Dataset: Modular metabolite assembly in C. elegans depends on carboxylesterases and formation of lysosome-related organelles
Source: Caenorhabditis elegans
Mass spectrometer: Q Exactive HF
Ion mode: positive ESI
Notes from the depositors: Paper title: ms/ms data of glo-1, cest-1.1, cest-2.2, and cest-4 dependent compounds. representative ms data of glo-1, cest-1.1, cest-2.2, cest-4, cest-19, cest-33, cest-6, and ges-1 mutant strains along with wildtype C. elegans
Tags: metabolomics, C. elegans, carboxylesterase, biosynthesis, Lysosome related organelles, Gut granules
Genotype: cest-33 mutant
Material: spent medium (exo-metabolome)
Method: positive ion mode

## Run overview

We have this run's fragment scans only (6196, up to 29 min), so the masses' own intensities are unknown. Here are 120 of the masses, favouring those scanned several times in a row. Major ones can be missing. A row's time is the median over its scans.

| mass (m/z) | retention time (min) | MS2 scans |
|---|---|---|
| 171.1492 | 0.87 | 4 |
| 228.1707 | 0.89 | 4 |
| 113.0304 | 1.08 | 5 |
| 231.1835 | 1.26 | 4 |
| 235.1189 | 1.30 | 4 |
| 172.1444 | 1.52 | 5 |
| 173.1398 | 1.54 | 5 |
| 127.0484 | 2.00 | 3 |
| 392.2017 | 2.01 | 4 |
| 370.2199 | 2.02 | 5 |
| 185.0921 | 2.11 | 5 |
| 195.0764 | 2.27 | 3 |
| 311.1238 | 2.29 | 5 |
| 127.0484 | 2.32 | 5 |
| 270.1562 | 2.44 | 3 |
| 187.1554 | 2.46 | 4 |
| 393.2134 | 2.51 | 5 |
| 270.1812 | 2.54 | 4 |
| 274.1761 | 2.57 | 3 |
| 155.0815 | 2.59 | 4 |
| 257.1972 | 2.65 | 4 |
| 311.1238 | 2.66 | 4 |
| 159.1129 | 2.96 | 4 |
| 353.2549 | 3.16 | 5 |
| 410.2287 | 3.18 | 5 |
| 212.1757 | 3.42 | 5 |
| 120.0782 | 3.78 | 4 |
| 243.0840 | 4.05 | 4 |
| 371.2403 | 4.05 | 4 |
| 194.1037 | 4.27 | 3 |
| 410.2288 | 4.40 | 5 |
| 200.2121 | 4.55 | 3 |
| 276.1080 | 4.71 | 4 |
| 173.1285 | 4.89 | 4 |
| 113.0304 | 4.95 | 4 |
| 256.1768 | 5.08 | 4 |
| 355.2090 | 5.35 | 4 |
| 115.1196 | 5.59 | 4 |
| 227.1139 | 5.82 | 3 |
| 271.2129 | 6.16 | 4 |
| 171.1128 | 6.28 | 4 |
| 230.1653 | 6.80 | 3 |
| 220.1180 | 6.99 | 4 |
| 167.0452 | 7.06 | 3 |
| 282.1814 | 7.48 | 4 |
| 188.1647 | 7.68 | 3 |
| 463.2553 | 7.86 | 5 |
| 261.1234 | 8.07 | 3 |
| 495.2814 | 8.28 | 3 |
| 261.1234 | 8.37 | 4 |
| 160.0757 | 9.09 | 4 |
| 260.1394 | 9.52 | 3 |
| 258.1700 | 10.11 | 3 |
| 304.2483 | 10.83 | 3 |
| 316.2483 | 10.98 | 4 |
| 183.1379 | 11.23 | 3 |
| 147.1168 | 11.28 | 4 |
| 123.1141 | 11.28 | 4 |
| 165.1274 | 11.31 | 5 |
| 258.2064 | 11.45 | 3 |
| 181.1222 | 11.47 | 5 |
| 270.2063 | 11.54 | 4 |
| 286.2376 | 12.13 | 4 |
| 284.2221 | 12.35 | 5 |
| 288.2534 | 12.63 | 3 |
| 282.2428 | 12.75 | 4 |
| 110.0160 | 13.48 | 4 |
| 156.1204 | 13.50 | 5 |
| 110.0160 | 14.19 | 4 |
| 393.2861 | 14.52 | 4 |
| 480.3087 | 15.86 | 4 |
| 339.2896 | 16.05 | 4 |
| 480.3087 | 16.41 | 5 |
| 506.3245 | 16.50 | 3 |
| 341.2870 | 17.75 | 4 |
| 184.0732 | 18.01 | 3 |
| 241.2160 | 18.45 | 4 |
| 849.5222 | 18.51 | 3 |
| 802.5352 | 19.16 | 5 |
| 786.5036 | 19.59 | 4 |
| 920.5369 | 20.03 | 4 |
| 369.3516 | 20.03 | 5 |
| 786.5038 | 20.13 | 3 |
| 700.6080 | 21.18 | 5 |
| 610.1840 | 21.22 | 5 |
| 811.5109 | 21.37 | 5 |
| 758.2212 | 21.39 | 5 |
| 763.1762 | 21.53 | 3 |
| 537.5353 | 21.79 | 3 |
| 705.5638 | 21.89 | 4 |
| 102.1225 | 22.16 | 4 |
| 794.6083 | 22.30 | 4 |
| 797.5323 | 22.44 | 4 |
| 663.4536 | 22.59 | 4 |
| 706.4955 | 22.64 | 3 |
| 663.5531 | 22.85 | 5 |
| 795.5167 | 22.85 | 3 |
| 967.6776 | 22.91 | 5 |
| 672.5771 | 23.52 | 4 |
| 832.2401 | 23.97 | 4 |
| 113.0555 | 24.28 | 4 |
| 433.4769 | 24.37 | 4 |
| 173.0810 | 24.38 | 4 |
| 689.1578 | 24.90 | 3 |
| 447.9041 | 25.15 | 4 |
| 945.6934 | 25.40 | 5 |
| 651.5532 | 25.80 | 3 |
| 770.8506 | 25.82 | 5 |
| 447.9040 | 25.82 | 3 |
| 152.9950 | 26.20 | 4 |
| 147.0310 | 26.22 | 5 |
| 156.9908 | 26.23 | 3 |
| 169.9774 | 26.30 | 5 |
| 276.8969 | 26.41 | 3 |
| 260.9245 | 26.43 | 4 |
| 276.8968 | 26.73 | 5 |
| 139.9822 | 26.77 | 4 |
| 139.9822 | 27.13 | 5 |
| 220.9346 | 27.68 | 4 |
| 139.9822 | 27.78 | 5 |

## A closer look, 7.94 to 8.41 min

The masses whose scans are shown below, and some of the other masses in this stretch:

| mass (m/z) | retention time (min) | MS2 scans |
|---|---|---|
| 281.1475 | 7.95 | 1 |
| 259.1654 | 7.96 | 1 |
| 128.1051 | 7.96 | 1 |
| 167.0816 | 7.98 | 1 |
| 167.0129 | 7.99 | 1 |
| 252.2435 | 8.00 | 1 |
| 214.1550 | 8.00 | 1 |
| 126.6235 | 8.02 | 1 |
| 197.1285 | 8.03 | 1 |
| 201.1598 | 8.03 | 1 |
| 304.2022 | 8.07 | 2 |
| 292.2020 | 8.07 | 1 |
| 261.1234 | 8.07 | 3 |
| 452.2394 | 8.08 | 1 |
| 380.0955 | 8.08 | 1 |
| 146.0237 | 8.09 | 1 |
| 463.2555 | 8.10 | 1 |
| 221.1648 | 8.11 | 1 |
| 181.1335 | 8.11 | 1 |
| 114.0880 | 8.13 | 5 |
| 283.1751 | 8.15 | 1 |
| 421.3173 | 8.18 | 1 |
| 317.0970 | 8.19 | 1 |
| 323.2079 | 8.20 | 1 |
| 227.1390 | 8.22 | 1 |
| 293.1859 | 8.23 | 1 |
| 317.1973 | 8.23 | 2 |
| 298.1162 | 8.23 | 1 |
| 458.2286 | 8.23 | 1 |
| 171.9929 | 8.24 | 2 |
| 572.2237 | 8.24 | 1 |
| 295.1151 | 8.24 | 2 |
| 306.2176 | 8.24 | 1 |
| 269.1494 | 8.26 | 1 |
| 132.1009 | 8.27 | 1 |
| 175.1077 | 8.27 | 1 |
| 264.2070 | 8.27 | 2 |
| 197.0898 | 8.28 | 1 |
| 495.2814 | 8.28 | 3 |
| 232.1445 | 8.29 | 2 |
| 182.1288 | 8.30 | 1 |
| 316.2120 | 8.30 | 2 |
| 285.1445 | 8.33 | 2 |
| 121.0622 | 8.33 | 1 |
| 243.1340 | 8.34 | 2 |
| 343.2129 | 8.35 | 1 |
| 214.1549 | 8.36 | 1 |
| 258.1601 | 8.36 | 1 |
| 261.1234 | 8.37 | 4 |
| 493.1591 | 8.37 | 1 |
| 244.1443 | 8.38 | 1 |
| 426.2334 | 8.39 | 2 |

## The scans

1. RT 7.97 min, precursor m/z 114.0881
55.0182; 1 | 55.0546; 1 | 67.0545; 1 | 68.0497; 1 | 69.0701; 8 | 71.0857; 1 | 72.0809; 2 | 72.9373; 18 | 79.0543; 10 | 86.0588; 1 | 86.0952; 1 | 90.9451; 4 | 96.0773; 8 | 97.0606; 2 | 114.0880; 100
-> Mass differences fit NH3 to 97.0606, H2O to 96.0773.

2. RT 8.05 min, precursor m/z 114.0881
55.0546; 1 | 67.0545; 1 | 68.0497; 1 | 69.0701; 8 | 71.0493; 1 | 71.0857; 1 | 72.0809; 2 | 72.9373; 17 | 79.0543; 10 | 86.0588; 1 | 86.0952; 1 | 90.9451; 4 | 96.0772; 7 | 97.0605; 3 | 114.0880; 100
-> Mass differences fit NH3 to 97.0605, H2O to 96.0772.

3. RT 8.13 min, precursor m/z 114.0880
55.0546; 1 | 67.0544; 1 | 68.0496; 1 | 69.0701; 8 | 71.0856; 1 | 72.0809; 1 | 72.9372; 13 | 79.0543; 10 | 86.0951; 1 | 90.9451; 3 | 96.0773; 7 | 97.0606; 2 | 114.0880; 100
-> Mass differences fit NH3 to 97.0606, H2O to 96.0773.

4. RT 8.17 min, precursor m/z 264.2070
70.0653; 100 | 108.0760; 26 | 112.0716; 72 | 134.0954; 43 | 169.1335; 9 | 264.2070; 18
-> C15H26N3O+; most likely C15H25N3O as [M+H]+. No structure assigned. Estimated probability 0.73.
Peaks: m/z 264.2070 C15H26N3O+ precursor; m/z 169.1335 C9H17N2O+ (loss of C6H9N); m/z 134.0954 C9H12N+; m/z 70.0653 C4H8N+

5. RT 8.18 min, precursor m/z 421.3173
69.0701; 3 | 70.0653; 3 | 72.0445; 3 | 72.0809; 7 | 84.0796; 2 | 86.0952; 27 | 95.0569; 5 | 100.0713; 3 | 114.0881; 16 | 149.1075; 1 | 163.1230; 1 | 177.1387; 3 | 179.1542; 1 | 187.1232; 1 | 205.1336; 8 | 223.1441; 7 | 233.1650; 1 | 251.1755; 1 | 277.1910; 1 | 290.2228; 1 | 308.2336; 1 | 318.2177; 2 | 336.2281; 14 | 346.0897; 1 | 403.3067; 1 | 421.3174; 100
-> Low-mass fragments fit 72.0809 C4H10N+, 72.0445 C3H6NO+, 70.0653 C4H8N+, 69.0701 C5H9+.

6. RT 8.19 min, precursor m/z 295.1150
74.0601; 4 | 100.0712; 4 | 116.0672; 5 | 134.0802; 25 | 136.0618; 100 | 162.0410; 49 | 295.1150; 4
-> C11H15N6O4+; most likely C11H14N6O4 as [M+H]+. No structure assigned. Estimated probability 0.99.
Peaks: m/z 295.1150 C11H15N6O4+ precursor; m/z 162.0410 C6H4N5O+; m/z 136.0618 C5H6N5+; m/z 134.0802 C5H12NO3+; m/z 74.0601 C3H8NO+
Chance of each structure for C11H14N6O4 [M+H]+: COC(=O)C(NC(=O)Nc1ncnc2nc[nH]c12)C(C)O (in silico), p=21%; none of these, p=79%

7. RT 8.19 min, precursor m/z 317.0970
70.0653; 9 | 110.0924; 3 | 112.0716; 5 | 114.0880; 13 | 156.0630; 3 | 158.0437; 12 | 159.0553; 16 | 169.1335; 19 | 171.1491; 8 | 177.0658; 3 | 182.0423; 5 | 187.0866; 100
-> Elutes with scan 6, and together they fit one molecule, C11H14N6O4, as [M+H]+ there and [M+Na]+ here. So this ion is probably C11H14N6NaO4+.

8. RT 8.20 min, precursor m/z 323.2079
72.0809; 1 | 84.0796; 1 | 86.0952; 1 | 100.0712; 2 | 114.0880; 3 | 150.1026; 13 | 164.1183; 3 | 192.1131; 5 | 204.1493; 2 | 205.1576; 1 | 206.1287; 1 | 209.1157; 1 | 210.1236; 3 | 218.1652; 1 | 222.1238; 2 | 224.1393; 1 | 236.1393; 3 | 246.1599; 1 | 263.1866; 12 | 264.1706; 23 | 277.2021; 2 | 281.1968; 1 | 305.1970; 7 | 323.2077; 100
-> C16H27N4O3+; most likely C16H26N4O3 as [M+H]+. No structure assigned. Estimated probability 0.84.
Peaks: m/z 323.2077 C16H27N4O3+ precursor; m/z 305.1970 C16H25N4O2+ (loss of H2O); m/z 281.1968 C14H25N4O2+ (loss of C2H2O); m/z 277.2021 C15H25N4O+ (loss of CH2O2); m/z 264.1706 C14H22N3O2+ (loss of C2H5NO); m/z 263.1866 C14H23N4O+ (loss of C2H4O2); m/z 246.1599 C14H20N3O+ (loss of C2H7NO2); m/z 236.1393 C12H18N3O2+ (loss of C4H9NO); m/z 222.1238 C11H16N3O2+; m/z 210.1236 C10H16N3O2+; m/z 209.1157 C12H17O3+; m/z 206.1287 C11H16N3O+; m/z 204.1493 C12H18N3+; m/z 192.1131 C10H14N3O+; m/z 164.1183 C9H14N3+; m/z 150.1026 C8H12N3+; m/z 86.0952 C5H12N+; m/z 84.0796 C5H10N+; m/z 72.0809 C4H10N+

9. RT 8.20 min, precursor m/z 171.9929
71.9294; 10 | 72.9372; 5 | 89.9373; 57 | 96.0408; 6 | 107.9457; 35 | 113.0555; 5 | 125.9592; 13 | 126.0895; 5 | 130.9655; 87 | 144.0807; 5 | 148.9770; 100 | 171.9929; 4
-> Likely inorganic or metal-containing ion. Estimated probability 0.80.

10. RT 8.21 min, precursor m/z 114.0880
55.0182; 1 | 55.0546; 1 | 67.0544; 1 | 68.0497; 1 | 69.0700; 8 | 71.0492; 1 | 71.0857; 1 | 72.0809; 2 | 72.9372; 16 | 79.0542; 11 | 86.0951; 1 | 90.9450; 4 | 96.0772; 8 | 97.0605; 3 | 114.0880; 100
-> Mass differences fit NH3 to 97.0605, H2O to 96.0772.

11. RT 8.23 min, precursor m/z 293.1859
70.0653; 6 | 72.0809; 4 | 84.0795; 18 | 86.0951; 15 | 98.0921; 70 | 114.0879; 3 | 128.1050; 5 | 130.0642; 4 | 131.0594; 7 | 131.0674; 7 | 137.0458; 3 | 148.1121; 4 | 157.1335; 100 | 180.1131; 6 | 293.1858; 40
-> The ion is C16H25N2O3+. Estimated probability 1.00.
Peaks: m/z 293.1858 C16H25N2O3+ precursor; m/z 157.1335 C8H17N2O+; m/z 131.0594 C8H7N2+; m/z 130.0642 C9H8N+; m/z 86.0951 C5H12N+; m/z 84.0795 C5H10N+; m/z 70.0653 C4H8N+

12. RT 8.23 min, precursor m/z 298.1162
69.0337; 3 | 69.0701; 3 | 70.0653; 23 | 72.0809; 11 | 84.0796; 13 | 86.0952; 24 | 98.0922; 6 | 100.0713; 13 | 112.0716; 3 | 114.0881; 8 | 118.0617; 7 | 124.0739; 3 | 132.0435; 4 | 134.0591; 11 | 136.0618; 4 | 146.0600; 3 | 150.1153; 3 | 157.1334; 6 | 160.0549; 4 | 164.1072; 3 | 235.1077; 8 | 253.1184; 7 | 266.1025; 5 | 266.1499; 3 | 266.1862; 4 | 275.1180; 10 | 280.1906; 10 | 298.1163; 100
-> Mass differences fit C6H10O5 to 136.0618. Low-mass fragments fit 157.1334 C8H17N2O+, 134.0591 C8H8NO+, 132.0435 C8H6NO+, 72.0809 C4H10N+, 70.0653 C4H8N+, 69.0701 C5H9+, 69.0337 C4H5O+. Often a marker: 70.0653 (proline immonium); isomers are possible.

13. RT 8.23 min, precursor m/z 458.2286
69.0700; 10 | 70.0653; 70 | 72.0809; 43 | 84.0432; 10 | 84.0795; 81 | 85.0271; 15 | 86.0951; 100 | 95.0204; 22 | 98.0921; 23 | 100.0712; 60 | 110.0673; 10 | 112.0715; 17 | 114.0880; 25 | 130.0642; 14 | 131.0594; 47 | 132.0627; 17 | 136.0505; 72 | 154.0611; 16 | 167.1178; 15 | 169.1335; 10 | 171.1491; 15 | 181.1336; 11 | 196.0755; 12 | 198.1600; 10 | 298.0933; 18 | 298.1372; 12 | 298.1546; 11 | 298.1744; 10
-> Low-mass fragments fit 131.0594 C8H7N2+, 130.0642 C9H8N+, 72.0809 C4H10N+, 70.0653 C4H8N+, 69.0700 C5H9+. Often a marker: 70.0653 (proline immonium); isomers are possible.

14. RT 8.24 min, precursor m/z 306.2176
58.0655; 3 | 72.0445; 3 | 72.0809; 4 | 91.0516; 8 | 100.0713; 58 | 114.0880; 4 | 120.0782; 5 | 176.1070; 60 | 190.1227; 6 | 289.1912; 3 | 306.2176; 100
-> C17H28N3O2+; most likely C17H27N3O2 as [M+H]+. No structure assigned. Estimated probability 0.92. Likely class: Benzene and substituted derivatives.
Peaks: m/z 306.2176 C17H28N3O2+ precursor; m/z 190.1227 C12H16NO+; m/z 176.1070 C11H14NO+; m/z 72.0809 C4H10N+; m/z 72.0445 C3H6NO+; m/z 58.0655 C3H8N+

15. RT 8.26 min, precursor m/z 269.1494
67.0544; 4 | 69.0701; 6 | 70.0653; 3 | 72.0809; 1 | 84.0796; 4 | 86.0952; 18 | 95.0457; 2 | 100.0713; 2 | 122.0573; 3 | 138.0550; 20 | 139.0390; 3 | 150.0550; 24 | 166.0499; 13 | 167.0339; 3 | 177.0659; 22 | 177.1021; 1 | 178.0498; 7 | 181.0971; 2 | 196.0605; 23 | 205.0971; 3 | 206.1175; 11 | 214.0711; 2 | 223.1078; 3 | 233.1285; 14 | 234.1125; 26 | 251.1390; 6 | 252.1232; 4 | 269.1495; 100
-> The ion is C13H21N2O4+. Estimated probability 0.94.
Peaks: m/z 269.1495 C13H21N2O4+ precursor; m/z 251.1390 C13H19N2O3+ (loss of H2O); m/z 234.1125 C13H16NO3+ (loss of H2O + NH3); m/z 233.1285 C13H17N2O2+ (loss of 2 H2O); m/z 223.1078 C11H15N2O3+ (loss of C2H6O); m/z 206.1175 C12H16NO2+ (loss of CH5NO2); m/z 205.0971 C11H13N2O2+; m/z 196.0605 C9H10NO4+ (loss of C4H11N); m/z 181.0971 C9H13N2O2+ (loss of C4H8O2); m/z 177.1021 C10H13N2O+ (loss of C3H8O3); m/z 167.0339 C8H7O4+; m/z 166.0499 C8H8NO3+; m/z 150.0550 C8H8NO2+; m/z 139.0390 C7H7O3+; m/z 138.0550 C7H8NO2+; m/z 86.0952 C5H12N+; m/z 84.0796 C5H10N+; m/z 72.0809 C4H10N+; m/z 70.0653 C4H8N+; m/z 69.0701 C5H9+; m/z 67.0544 C5H7+

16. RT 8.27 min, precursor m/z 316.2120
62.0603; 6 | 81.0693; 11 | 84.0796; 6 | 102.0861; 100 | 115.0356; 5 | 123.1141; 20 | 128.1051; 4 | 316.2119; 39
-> Best ion formula, uncertain: C16H30NO5+. The call may need more than this one scan. Much of the strong signal is not assigned to this ion.

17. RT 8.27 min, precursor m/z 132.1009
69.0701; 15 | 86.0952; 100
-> Mass differences fit CH2O2 to 86.0952. Low-mass fragments fit 69.0701 C5H9+.

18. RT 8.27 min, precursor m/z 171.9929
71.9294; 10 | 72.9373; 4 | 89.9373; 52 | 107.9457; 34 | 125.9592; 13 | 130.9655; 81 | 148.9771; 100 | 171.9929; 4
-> Likely inorganic or metal-containing ion. Estimated probability 0.80.

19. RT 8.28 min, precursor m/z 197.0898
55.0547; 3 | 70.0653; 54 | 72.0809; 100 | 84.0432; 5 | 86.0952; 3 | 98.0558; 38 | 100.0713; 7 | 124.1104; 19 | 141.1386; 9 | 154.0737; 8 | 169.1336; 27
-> C7H14N2NaO3+; most likely C7H14N2O3 as [M+Na]+. No structure assigned. Estimated probability 0.93. Likely class: Carboxylic acids and derivatives. This ion alone may not settle the call.
Peaks: m/z 84.0432 C4H6NO+; m/z 72.0809 C4H10N+; m/z 70.0653 C4H8N+

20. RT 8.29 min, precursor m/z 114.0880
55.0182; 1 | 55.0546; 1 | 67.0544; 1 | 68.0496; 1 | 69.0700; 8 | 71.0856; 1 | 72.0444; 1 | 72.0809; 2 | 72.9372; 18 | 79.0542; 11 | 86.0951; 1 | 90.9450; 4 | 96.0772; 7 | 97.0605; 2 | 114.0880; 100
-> Mass differences fit NH3 to 97.0605, H2O to 96.0772.

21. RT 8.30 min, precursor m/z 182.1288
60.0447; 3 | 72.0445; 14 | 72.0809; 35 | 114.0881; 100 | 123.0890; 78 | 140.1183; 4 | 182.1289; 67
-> Low-mass fragments fit 72.0809 C4H10N+, 72.0445 C3H6NO+.

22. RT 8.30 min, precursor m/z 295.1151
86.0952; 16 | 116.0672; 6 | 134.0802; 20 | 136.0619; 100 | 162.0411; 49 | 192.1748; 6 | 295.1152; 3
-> C11H15N6O4+; most likely C11H14N6O4 as [M+H]+. No structure assigned. Estimated probability 0.98.
Peaks: m/z 295.1152 C11H15N6O4+ precursor; m/z 162.0411 C6H4N5O+; m/z 136.0619 C5H6N5+; m/z 134.0802 C5H12NO3+; m/z 86.0952 C5H12N+
Chance of each structure for C11H14N6O4 [M+H]+: COC(=O)C(NC(=O)Nc1ncnc2nc[nH]c12)C(C)O (in silico), p=21%; none of these, p=79%

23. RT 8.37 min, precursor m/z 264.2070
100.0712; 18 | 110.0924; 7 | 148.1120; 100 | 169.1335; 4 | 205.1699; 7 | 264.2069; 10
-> Best ion formula, uncertain: C15H26N3O+. Estimated probability 0.51.
Peaks: m/z 264.2069 C15H26N3O+ precursor; m/z 205.1699 C13H21N2+ (loss of C2H5NO); m/z 148.1120 C10H14N+
Chance of each structure for C15H25N3O [M+H]+: 5-[1-(2,4,6-trimethyl-3-pyridinyl)ethylamino]pentanamide, Cc1cc(C)c(C(C)NCCCCC(N)=O)c(C)n1, p=18%; none of these, p=82%

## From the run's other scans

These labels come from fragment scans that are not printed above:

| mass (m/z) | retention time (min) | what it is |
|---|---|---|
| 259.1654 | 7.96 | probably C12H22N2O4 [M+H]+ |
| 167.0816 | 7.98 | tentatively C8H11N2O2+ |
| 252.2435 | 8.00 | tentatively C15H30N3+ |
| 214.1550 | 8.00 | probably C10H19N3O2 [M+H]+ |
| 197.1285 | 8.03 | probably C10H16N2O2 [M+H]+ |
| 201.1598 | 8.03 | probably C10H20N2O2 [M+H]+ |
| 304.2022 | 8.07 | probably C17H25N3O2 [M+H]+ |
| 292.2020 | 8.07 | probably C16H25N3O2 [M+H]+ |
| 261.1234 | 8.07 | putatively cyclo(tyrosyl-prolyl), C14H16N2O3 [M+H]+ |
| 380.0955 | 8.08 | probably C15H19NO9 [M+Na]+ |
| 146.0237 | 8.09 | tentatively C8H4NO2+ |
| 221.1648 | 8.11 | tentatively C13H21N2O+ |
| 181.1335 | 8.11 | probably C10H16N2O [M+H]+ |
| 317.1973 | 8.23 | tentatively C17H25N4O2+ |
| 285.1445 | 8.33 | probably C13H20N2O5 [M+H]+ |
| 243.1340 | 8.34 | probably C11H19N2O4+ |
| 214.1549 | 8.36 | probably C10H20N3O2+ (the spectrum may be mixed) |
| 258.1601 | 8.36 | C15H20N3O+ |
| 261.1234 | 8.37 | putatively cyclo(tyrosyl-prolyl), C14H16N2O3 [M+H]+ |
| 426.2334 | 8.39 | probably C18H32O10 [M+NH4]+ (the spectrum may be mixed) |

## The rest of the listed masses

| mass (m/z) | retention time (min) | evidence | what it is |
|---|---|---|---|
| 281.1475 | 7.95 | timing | probably [M+Na]+ of the molecule that gives 259.1654 (C12H22N2O4) |
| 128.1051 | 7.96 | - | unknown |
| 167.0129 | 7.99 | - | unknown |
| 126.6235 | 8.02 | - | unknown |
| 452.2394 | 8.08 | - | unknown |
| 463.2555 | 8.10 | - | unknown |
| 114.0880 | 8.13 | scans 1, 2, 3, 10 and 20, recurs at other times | unknown (perhaps background, or a peak's tail) |
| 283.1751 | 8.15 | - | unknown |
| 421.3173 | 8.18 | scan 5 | unknown |
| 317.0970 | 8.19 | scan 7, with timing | probably [M+Na]+ of the molecule that gives 295.1151 (C11H14N6O4) |
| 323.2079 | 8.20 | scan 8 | probably C16H26N4O3 [M+H]+ |
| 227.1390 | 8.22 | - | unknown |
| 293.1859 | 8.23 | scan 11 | C16H25N2O3+ |
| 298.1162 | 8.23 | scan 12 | unknown |
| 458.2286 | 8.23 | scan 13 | unknown |
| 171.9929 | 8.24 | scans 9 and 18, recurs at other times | probably an inorganic or metal-containing ion (perhaps background, or a peak's tail) |
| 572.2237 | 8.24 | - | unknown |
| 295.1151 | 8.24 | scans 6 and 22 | probably C11H14N6O4 [M+H]+ |
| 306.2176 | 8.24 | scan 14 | probably C17H27N3O2 [M+H]+ |
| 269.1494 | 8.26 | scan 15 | C13H21N2O4+ |
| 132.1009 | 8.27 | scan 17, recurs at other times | unknown (perhaps background, or a peak's tail) |
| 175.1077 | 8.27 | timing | probably [M+H]+ of the molecule that gives 197.0898 (C7H14N2O3) |
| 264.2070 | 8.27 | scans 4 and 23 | probably C15H25N3O [M+H]+ |
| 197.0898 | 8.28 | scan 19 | probably C7H14N2O3 [M+Na]+ |
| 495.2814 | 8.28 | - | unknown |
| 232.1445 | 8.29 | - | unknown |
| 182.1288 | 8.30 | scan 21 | unknown |
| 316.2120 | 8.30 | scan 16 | tentatively C16H30NO5+ (the spectrum may be mixed) |
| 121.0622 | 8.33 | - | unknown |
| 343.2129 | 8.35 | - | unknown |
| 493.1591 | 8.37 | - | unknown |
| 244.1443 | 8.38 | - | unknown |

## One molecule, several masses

- At 7.96 min, 2 masses probably come from one molecule, C12H22N2O4: 259.1654 [M+H]+ and 281.1475 [M+Na]+.
- At 8.24 min, 2 masses probably come from one molecule, C11H14N6O4: 295.1151 [M+H]+ and 317.0970 [M+Na]+.
- At 8.28 min, 2 masses probably come from one molecule, C7H14N2O3: 197.0898 [M+Na]+ and 175.1077 [M+H]+.